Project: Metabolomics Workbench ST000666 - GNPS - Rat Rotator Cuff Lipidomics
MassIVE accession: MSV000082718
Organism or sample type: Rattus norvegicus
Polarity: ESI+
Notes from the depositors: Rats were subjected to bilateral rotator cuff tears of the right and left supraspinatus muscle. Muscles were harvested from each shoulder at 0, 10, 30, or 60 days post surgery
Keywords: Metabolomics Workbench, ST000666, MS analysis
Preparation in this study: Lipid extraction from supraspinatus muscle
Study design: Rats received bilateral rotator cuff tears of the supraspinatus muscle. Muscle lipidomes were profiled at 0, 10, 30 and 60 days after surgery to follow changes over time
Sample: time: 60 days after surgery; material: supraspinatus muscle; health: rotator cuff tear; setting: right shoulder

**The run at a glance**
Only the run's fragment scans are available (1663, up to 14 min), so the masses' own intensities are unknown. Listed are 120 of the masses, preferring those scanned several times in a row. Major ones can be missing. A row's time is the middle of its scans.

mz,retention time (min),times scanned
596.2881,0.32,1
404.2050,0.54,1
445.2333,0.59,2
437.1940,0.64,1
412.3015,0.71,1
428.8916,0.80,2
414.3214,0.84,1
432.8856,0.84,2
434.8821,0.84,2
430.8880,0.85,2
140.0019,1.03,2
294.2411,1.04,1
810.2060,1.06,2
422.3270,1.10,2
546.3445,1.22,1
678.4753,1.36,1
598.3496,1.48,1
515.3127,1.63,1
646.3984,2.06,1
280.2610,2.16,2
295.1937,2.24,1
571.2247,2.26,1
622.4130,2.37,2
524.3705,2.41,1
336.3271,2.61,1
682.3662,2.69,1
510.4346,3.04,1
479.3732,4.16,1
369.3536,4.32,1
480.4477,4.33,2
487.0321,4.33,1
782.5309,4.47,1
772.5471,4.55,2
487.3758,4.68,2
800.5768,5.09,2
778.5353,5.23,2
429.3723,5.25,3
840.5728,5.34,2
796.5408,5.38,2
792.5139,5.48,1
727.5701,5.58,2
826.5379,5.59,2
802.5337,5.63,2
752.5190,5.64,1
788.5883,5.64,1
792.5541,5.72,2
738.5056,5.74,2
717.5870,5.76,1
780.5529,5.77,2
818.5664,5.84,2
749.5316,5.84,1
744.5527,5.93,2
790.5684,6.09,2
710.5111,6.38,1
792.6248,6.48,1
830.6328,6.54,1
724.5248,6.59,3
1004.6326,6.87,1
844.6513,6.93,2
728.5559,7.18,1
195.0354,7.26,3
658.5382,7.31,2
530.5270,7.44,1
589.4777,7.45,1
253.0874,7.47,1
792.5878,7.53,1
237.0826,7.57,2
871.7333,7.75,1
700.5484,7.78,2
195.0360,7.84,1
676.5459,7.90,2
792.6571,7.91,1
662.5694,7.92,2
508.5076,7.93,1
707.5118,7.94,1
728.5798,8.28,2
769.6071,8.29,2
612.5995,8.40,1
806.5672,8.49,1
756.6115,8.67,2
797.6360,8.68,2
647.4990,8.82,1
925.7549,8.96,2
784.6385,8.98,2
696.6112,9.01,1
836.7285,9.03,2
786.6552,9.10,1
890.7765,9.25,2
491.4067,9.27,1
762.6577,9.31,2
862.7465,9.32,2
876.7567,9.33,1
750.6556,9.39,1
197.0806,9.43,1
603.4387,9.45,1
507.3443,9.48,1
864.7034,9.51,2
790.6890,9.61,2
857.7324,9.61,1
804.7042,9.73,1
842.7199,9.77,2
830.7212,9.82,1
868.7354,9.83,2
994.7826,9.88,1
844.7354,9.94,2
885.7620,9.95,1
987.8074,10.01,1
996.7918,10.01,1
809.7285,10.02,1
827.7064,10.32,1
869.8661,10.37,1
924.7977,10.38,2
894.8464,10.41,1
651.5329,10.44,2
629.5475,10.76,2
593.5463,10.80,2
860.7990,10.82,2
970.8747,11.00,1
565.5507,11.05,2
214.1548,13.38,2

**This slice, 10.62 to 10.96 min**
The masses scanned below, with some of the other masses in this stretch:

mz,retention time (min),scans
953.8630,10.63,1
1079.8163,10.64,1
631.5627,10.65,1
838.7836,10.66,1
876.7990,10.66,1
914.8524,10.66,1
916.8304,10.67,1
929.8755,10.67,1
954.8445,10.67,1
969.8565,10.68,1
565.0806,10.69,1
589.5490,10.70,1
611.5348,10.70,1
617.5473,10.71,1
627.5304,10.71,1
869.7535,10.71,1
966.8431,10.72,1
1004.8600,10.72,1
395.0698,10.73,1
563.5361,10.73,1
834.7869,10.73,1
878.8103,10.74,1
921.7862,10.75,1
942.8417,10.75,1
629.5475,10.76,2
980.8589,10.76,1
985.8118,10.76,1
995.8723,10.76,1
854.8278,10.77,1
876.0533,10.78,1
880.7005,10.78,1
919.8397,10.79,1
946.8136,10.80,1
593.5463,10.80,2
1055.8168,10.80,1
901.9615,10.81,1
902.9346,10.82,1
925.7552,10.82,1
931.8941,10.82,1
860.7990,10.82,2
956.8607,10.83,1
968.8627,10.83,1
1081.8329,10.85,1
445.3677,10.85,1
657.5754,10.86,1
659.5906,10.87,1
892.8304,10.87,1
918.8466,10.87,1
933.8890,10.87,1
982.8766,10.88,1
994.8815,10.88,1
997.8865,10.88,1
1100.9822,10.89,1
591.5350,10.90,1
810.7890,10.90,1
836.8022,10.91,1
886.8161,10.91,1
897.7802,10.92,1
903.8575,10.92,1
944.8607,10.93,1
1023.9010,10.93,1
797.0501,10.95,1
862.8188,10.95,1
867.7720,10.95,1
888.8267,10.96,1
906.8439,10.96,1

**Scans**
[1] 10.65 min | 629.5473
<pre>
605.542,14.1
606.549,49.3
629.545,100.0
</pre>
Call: Likely inorganic or metal-containing ion.

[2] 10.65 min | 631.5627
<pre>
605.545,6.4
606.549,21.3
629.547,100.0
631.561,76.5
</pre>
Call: Likely inorganic or metal-containing ion.

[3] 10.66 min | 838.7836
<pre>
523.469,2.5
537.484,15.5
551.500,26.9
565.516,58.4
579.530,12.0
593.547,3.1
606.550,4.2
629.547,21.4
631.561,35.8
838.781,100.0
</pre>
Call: [M+NH4]+ of TG 49:0, C52H100O6 (rule-based lipid annotation).
Fragment ions:
523.469 C33H63O4+
537.484 C34H65O4+
551.500 C35H67O4+
565.516 C36H69O4+
593.547 C38H73O4+
838.781 C52H104NO6+ precursor

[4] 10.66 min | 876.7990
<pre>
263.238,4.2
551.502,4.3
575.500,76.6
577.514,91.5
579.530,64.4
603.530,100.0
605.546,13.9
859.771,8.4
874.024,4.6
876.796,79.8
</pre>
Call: [M+NH4]+ of TG 52:2, C55H102O6 (rule-based lipid annotation).
Fragment ions:
263.238 C18H31O+
551.502 C35H67O4+
575.500 C37H67O4+
859.771 C55H103O6+ (NH3 lost)
876.796 C55H106NO6+ precursor

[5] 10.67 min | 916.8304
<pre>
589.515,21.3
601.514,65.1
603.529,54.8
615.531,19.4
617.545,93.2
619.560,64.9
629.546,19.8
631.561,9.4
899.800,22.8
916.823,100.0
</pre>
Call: Lipid: TG 55:3 (C58H106O6, [M+NH4]+).
Fragment ions:
589.515 C38H69O4+
615.531 C40H71O4+
629.546 C41H73O4+
916.823 C58H110NO6+ precursor

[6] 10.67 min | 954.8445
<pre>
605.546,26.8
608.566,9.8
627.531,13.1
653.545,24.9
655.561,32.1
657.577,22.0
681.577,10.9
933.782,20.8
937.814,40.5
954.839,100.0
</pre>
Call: Precursor ion composition C61H112NO6+; no structure assigned.
Fragment ions:
605.546 C39H73O4+
627.531 C41H71O4+
954.839 C61H112NO6+ precursor

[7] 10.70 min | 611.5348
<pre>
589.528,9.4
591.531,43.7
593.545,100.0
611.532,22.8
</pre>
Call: Likely inorganic or metal-containing ion. A better scan would help confirm this.

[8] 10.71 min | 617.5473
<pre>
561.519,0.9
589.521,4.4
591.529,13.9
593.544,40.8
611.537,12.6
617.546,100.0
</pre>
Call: Likely inorganic or metal-containing ion.

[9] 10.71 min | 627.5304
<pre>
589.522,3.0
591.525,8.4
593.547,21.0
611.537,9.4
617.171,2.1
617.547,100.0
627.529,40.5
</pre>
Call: Likely inorganic or metal-containing ion.

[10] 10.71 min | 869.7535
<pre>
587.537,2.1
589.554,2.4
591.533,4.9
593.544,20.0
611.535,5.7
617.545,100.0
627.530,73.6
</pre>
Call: Tentative composition C56H101O6+. A better scan would help confirm this.

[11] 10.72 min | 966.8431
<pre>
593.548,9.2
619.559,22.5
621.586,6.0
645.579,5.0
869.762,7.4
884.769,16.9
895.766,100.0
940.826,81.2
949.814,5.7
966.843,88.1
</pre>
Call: Tentative composition C62H112NO6+. Likely class: Glycerolipids.
Fragment ions:
593.548 C38H73O4+
645.579 C42H77O4+
884.769 C56H102NO6+ (C6H10 lost)
895.766 C57H101NO6+•
940.826 C60H110NO6+ (C2H2 lost)
966.843 C62H112NO6+ precursor

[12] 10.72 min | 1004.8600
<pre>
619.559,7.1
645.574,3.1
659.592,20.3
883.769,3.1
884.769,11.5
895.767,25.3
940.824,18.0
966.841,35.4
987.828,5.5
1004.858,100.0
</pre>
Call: Tentative composition C65H114NO6+.

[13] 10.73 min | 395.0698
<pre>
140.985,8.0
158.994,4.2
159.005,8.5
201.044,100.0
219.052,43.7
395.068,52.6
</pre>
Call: Formula candidates: C17H19N2O5S2+, score 0.11. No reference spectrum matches.

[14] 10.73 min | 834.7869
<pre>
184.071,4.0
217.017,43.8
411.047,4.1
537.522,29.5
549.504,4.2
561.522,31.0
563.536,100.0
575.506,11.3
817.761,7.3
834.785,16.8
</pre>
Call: Tentative composition C53H104NO5+.
Fragment ions:
537.522 C35H69O3+
561.522 C37H69O3+
563.536 C37H71O3+
817.761 C53H101O5+ (NH3 lost)
834.785 C53H104NO5+ precursor

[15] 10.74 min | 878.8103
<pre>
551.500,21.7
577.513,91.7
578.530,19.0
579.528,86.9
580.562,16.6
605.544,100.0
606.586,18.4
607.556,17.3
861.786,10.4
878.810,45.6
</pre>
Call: Ion formula C55H108NO6+; adduct and structure open. A better scan would help confirm this.

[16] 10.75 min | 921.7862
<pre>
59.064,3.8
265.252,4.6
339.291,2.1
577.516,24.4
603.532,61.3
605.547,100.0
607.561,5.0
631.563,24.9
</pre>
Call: Comes out with scan 5, and together they fit one molecule, C58H106O6, as [M+NH4]+ there and [M+Na]+ here. That would make the ion C58H106NaO6+.
Fragment ions:
265.252 C18H33O+
607.561 C37H76NaO4+

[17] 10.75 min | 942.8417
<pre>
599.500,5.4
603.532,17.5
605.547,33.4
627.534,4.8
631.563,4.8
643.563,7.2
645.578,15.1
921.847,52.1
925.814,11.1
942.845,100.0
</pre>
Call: Lipid: TG 57:4 (C60H108O6, [M+NH4]+).
Fragment ions:
599.500 C39H67O4+
603.532 C39H71O4+
605.547 C39H73O4+
627.534 C41H71O4+
631.563 C41H75O4+
643.563 C42H75O4+
645.578 C42H77O4+
942.845 C60H112NO6+ precursor

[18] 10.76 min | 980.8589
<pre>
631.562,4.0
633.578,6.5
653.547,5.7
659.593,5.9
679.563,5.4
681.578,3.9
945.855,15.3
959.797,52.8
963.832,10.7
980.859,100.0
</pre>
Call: Ion formula C63H114NO6+; adduct and structure open.

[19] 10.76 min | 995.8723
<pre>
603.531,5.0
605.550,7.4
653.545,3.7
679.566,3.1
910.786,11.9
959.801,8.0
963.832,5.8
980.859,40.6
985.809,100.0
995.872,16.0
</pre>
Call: Tentative composition C63H115N2O6+. Another ion of the same compound would help confirm this. Much of the strong signal is not assigned to this ion.

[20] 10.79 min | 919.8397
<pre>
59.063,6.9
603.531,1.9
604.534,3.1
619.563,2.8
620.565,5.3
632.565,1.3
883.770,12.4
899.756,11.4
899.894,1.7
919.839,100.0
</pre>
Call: Tentative composition C57H111N2O6+. Another ion of the same compound would help confirm this.

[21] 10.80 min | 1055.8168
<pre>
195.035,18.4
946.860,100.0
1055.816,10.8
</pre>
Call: Tentative composition C66H112NaO8+. Another ion of the same compound would help confirm this. Much of the strong signal is not assigned to this ion.

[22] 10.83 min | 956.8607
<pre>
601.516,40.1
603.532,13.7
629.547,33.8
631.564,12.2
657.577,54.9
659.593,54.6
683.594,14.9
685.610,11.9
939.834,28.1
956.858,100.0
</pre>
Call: Level 3: TG 58:4 | C61H110O6 | [M+NH4]+.
Fragment ions:
601.516 C39H69O4+
603.532 C39H71O4+
629.547 C41H73O4+
631.564 C41H75O4+
659.593 C43H79O4+
683.594 C45H79O4+
685.610 C45H81O4+
939.834 C61H111O6+ (NH3 lost)
956.858 C61H114NO6+ precursor

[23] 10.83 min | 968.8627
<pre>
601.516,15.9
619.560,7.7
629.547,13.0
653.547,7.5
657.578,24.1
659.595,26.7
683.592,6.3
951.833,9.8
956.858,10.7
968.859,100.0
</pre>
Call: Ion formula C62H114NO6+; adduct and structure open. Likely class: Glycerolipids.
Fragment ions:
601.516 C39H69O4+
629.547 C41H73O4+
653.547 C43H73O4+
657.578 C43H77O4+
659.595 C43H79O4+
951.833 C62H111O6+ (NH3 lost)
968.859 C62H114NO6+ precursor

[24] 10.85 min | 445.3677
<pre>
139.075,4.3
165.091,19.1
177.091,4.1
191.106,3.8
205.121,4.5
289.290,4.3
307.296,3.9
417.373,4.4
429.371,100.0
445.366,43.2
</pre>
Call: Ion formula C29H49O3+; adduct and structure open. A better scan would help confirm this.

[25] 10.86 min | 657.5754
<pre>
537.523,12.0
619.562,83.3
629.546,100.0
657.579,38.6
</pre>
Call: Likely inorganic or metal-containing ion.

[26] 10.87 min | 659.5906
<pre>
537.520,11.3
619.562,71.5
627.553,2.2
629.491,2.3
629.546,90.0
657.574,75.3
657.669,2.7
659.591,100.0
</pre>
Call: Likely inorganic or metal-containing ion.

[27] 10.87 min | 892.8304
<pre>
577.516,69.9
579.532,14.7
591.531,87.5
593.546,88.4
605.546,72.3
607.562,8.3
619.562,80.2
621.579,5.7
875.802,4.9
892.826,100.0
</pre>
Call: Lipid: TG 53:1 (C56H106O6, [M+NH4]+).
Fragment ions:
577.516 C37H69O4+
579.532 C37H71O4+
591.531 C38H71O4+
605.546 C39H73O4+
607.562 C39H75O4+
619.562 C40H75O4+
621.579 C40H77O4+
875.802 C56H107O6+ (NH3 lost)
892.826 C56H110NO6+ precursor

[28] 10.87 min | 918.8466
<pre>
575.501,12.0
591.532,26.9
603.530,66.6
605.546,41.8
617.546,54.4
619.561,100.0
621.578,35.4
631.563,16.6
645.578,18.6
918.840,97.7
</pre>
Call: [M+NH4]+ of TG 55:2, C58H108O6 (rule-based lipid annotation). Only the total of carbons and double bonds is known.
Fragment ions:
575.501 C37H67O4+
591.532 C38H71O4+
605.546 C39H73O4+
621.578 C40H77O4+
631.563 C41H75O4+
645.578 C42H77O4+
918.840 C58H112NO6+ precursor

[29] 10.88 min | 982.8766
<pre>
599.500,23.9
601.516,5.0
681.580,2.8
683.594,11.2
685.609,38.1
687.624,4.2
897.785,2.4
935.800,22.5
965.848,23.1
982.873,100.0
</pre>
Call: [M+NH4]+ of TG 60:5, C63H112O6 (rule-based lipid annotation). Only the total of carbons and double bonds is known.
Fragment ions:
599.500 C39H67O4+
601.516 C39H69O4+
681.580 C45H77O4+
683.594 C45H79O4+
685.609 C45H81O4+
687.624 C45H83O4+
897.785 C58H105O6+ (C5H11N lost)
965.848 C63H113O6+ (NH3 lost)
982.873 C63H116NO6+ precursor

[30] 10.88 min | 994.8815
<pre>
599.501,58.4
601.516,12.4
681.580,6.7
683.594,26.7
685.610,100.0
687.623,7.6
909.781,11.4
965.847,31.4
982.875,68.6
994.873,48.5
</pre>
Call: Formula only (level 4): ion C64H116NO6+; adduct uncertain.
Fragment ions:
599.501 C39H67O4+
601.516 C39H69O4+
681.580 C45H77O4+
683.594 C45H79O4+
685.610 C45H81O4+
909.781 C58H103NO6+•
965.847 C63H113O6+ (CH3N lost)
994.873 C64H116NO6+ precursor

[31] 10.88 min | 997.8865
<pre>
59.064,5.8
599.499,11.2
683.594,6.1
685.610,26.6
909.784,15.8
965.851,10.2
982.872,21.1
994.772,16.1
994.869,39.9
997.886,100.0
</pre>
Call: Tentative composition C63H117N2O6+. Another ion of the same compound would help confirm this.

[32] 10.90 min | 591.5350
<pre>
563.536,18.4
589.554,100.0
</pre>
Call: Likely inorganic or metal-containing ion.

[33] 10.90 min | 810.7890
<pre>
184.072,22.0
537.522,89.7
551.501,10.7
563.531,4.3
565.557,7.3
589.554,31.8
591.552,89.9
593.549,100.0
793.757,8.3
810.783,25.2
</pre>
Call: Tentative composition C51H104NO5+.

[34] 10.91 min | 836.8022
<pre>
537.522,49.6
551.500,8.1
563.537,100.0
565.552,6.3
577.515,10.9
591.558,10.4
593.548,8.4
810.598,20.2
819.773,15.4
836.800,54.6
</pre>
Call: Ion formula C53H106NO5+; adduct and structure open. Likely class: Glycerolipids.
Fragment ions:
537.522 C35H69O3+
551.500 C35H67O4+
563.537 C37H71O3+
565.552 C37H73O3+
593.548 C38H73O4+
836.800 C53H106NO5+ precursor

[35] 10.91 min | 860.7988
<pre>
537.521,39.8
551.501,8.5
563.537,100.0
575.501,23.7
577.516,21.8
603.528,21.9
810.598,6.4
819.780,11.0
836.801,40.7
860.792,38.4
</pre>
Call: Tentative composition C55H106NO5+. A better scan would help confirm this.
Fragment ions:
537.521 C35H69O3+
551.501 C35H67O4+
563.537 C37H71O3+
575.501 C37H67O4+
577.516 C37H69O4+
819.780 C53H103O5+ (C2H3N lost)

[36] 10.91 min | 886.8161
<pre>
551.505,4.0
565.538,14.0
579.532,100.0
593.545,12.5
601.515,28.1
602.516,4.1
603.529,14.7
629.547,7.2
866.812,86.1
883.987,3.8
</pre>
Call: Tentative composition C57H108NO5+.
Fragment ions:
579.532 C37H71O4+
601.515 C39H69O4+
629.547 C41H73O4+

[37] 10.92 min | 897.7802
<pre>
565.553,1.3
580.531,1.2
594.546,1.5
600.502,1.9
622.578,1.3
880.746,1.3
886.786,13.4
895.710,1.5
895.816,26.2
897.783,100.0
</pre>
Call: Tentative composition C56H106NaO6+. Another ion of the same compound would help confirm this.

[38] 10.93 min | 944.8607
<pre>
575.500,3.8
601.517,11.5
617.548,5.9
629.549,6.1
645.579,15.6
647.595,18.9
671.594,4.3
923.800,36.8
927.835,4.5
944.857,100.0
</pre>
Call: Level 3: TG 57:3 | C60H110O6 | [M+NH4]+.
Fragment ions:
575.500 C37H67O4+
601.517 C39H69O4+
617.548 C40H73O4+
629.549 C41H73O4+
645.579 C42H77O4+
647.595 C42H79O4+
671.594 C44H79O4+
927.835 C60H111O6+ (NH3 lost)
944.857 C60H114NO6+ precursor

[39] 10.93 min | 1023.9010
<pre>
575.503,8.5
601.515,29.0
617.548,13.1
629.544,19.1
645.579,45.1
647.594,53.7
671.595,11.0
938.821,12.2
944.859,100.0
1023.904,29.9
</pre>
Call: Tentative composition C65H119N2O6+. Another ion of the same compound would help confirm this.
Fragment ions:
575.503 C37H67O4+
629.544 C36H73N2O6+
938.821 C60H108NO6+ (C5H11N lost)
944.859 C60H114NO6+ (C5H5N lost)
1023.904 C65H119N2O6+ precursor

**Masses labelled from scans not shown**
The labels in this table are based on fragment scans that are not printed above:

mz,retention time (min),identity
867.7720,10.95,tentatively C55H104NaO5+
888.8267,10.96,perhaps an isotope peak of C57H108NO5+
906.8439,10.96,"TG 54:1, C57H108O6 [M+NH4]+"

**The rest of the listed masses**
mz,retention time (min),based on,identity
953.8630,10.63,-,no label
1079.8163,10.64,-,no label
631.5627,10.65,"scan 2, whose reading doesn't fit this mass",no label
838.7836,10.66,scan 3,"TG 49:0, C52H100O6 [M+NH4]+"
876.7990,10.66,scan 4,"TG 52:2, C55H102O6 [M+NH4]+"
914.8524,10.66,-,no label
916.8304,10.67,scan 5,"TG 55:3, C58H106O6 [M+NH4]+"
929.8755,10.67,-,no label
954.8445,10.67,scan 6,C61H112NO6+
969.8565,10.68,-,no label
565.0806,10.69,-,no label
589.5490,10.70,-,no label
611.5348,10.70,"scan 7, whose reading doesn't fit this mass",no label
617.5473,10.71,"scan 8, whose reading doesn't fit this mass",no label
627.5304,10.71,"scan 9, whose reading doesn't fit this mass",no label
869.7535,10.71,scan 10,tentatively C56H101O6+
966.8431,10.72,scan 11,tentatively C62H112NO6+
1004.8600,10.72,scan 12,tentatively C65H114NO6+
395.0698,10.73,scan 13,no label
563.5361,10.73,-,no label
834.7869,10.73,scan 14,tentatively C53H104NO5+
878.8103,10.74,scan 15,probably C55H108NO6+
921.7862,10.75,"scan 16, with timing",probably [M+Na]+ of the molecule that gives 916.8304 (TG 55:3)
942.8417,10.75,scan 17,"TG 57:4, C60H108O6 [M+NH4]+"
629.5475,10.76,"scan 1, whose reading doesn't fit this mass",no label
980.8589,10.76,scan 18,probably C63H114NO6+
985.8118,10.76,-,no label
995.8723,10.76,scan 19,tentatively C63H115N2O6+ (the spectrum may be mixed)
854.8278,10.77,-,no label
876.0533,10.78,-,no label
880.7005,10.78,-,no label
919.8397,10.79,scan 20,tentatively C57H111N2O6+
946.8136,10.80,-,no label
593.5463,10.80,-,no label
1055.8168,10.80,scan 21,tentatively C66H112NaO8+ (the spectrum may be mixed)
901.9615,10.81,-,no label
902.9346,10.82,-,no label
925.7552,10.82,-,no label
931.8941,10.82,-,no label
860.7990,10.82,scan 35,tentatively C55H106NO5+
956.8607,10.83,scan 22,"TG 58:4, C61H110O6 [M+NH4]+"
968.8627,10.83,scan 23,C62H114NO6+
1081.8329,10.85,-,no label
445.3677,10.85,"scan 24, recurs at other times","probably C29H49O3+ (perhaps background, or a peak's tail)"
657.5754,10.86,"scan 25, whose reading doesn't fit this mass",no label
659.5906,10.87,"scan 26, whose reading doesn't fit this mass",no label
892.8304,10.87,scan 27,"TG 53:1, C56H106O6 [M+NH4]+"
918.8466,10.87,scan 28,"TG 55:2, C58H108O6 [M+NH4]+"
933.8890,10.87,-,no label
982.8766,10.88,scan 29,"TG 60:5, C63H112O6 [M+NH4]+"
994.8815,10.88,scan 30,C64H116NO6+
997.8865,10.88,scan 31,tentatively C63H117N2O6+
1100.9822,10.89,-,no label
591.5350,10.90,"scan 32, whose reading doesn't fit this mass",no label
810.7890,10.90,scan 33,tentatively C51H104NO5+
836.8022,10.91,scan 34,C53H106NO5+
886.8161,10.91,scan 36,tentatively C57H108NO5+
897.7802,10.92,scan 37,tentatively C56H106NaO6+
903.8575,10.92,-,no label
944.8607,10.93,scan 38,"TG 57:3, C60H110O6 [M+NH4]+"
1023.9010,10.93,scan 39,tentatively C65H119N2O6+
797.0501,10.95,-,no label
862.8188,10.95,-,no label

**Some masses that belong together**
- At 10.67 min, 2 masses probably come from one molecule, TG 55:3 (C58H106O6): 916.8304 [M+NH4]+ and 921.7862 [M+Na]+.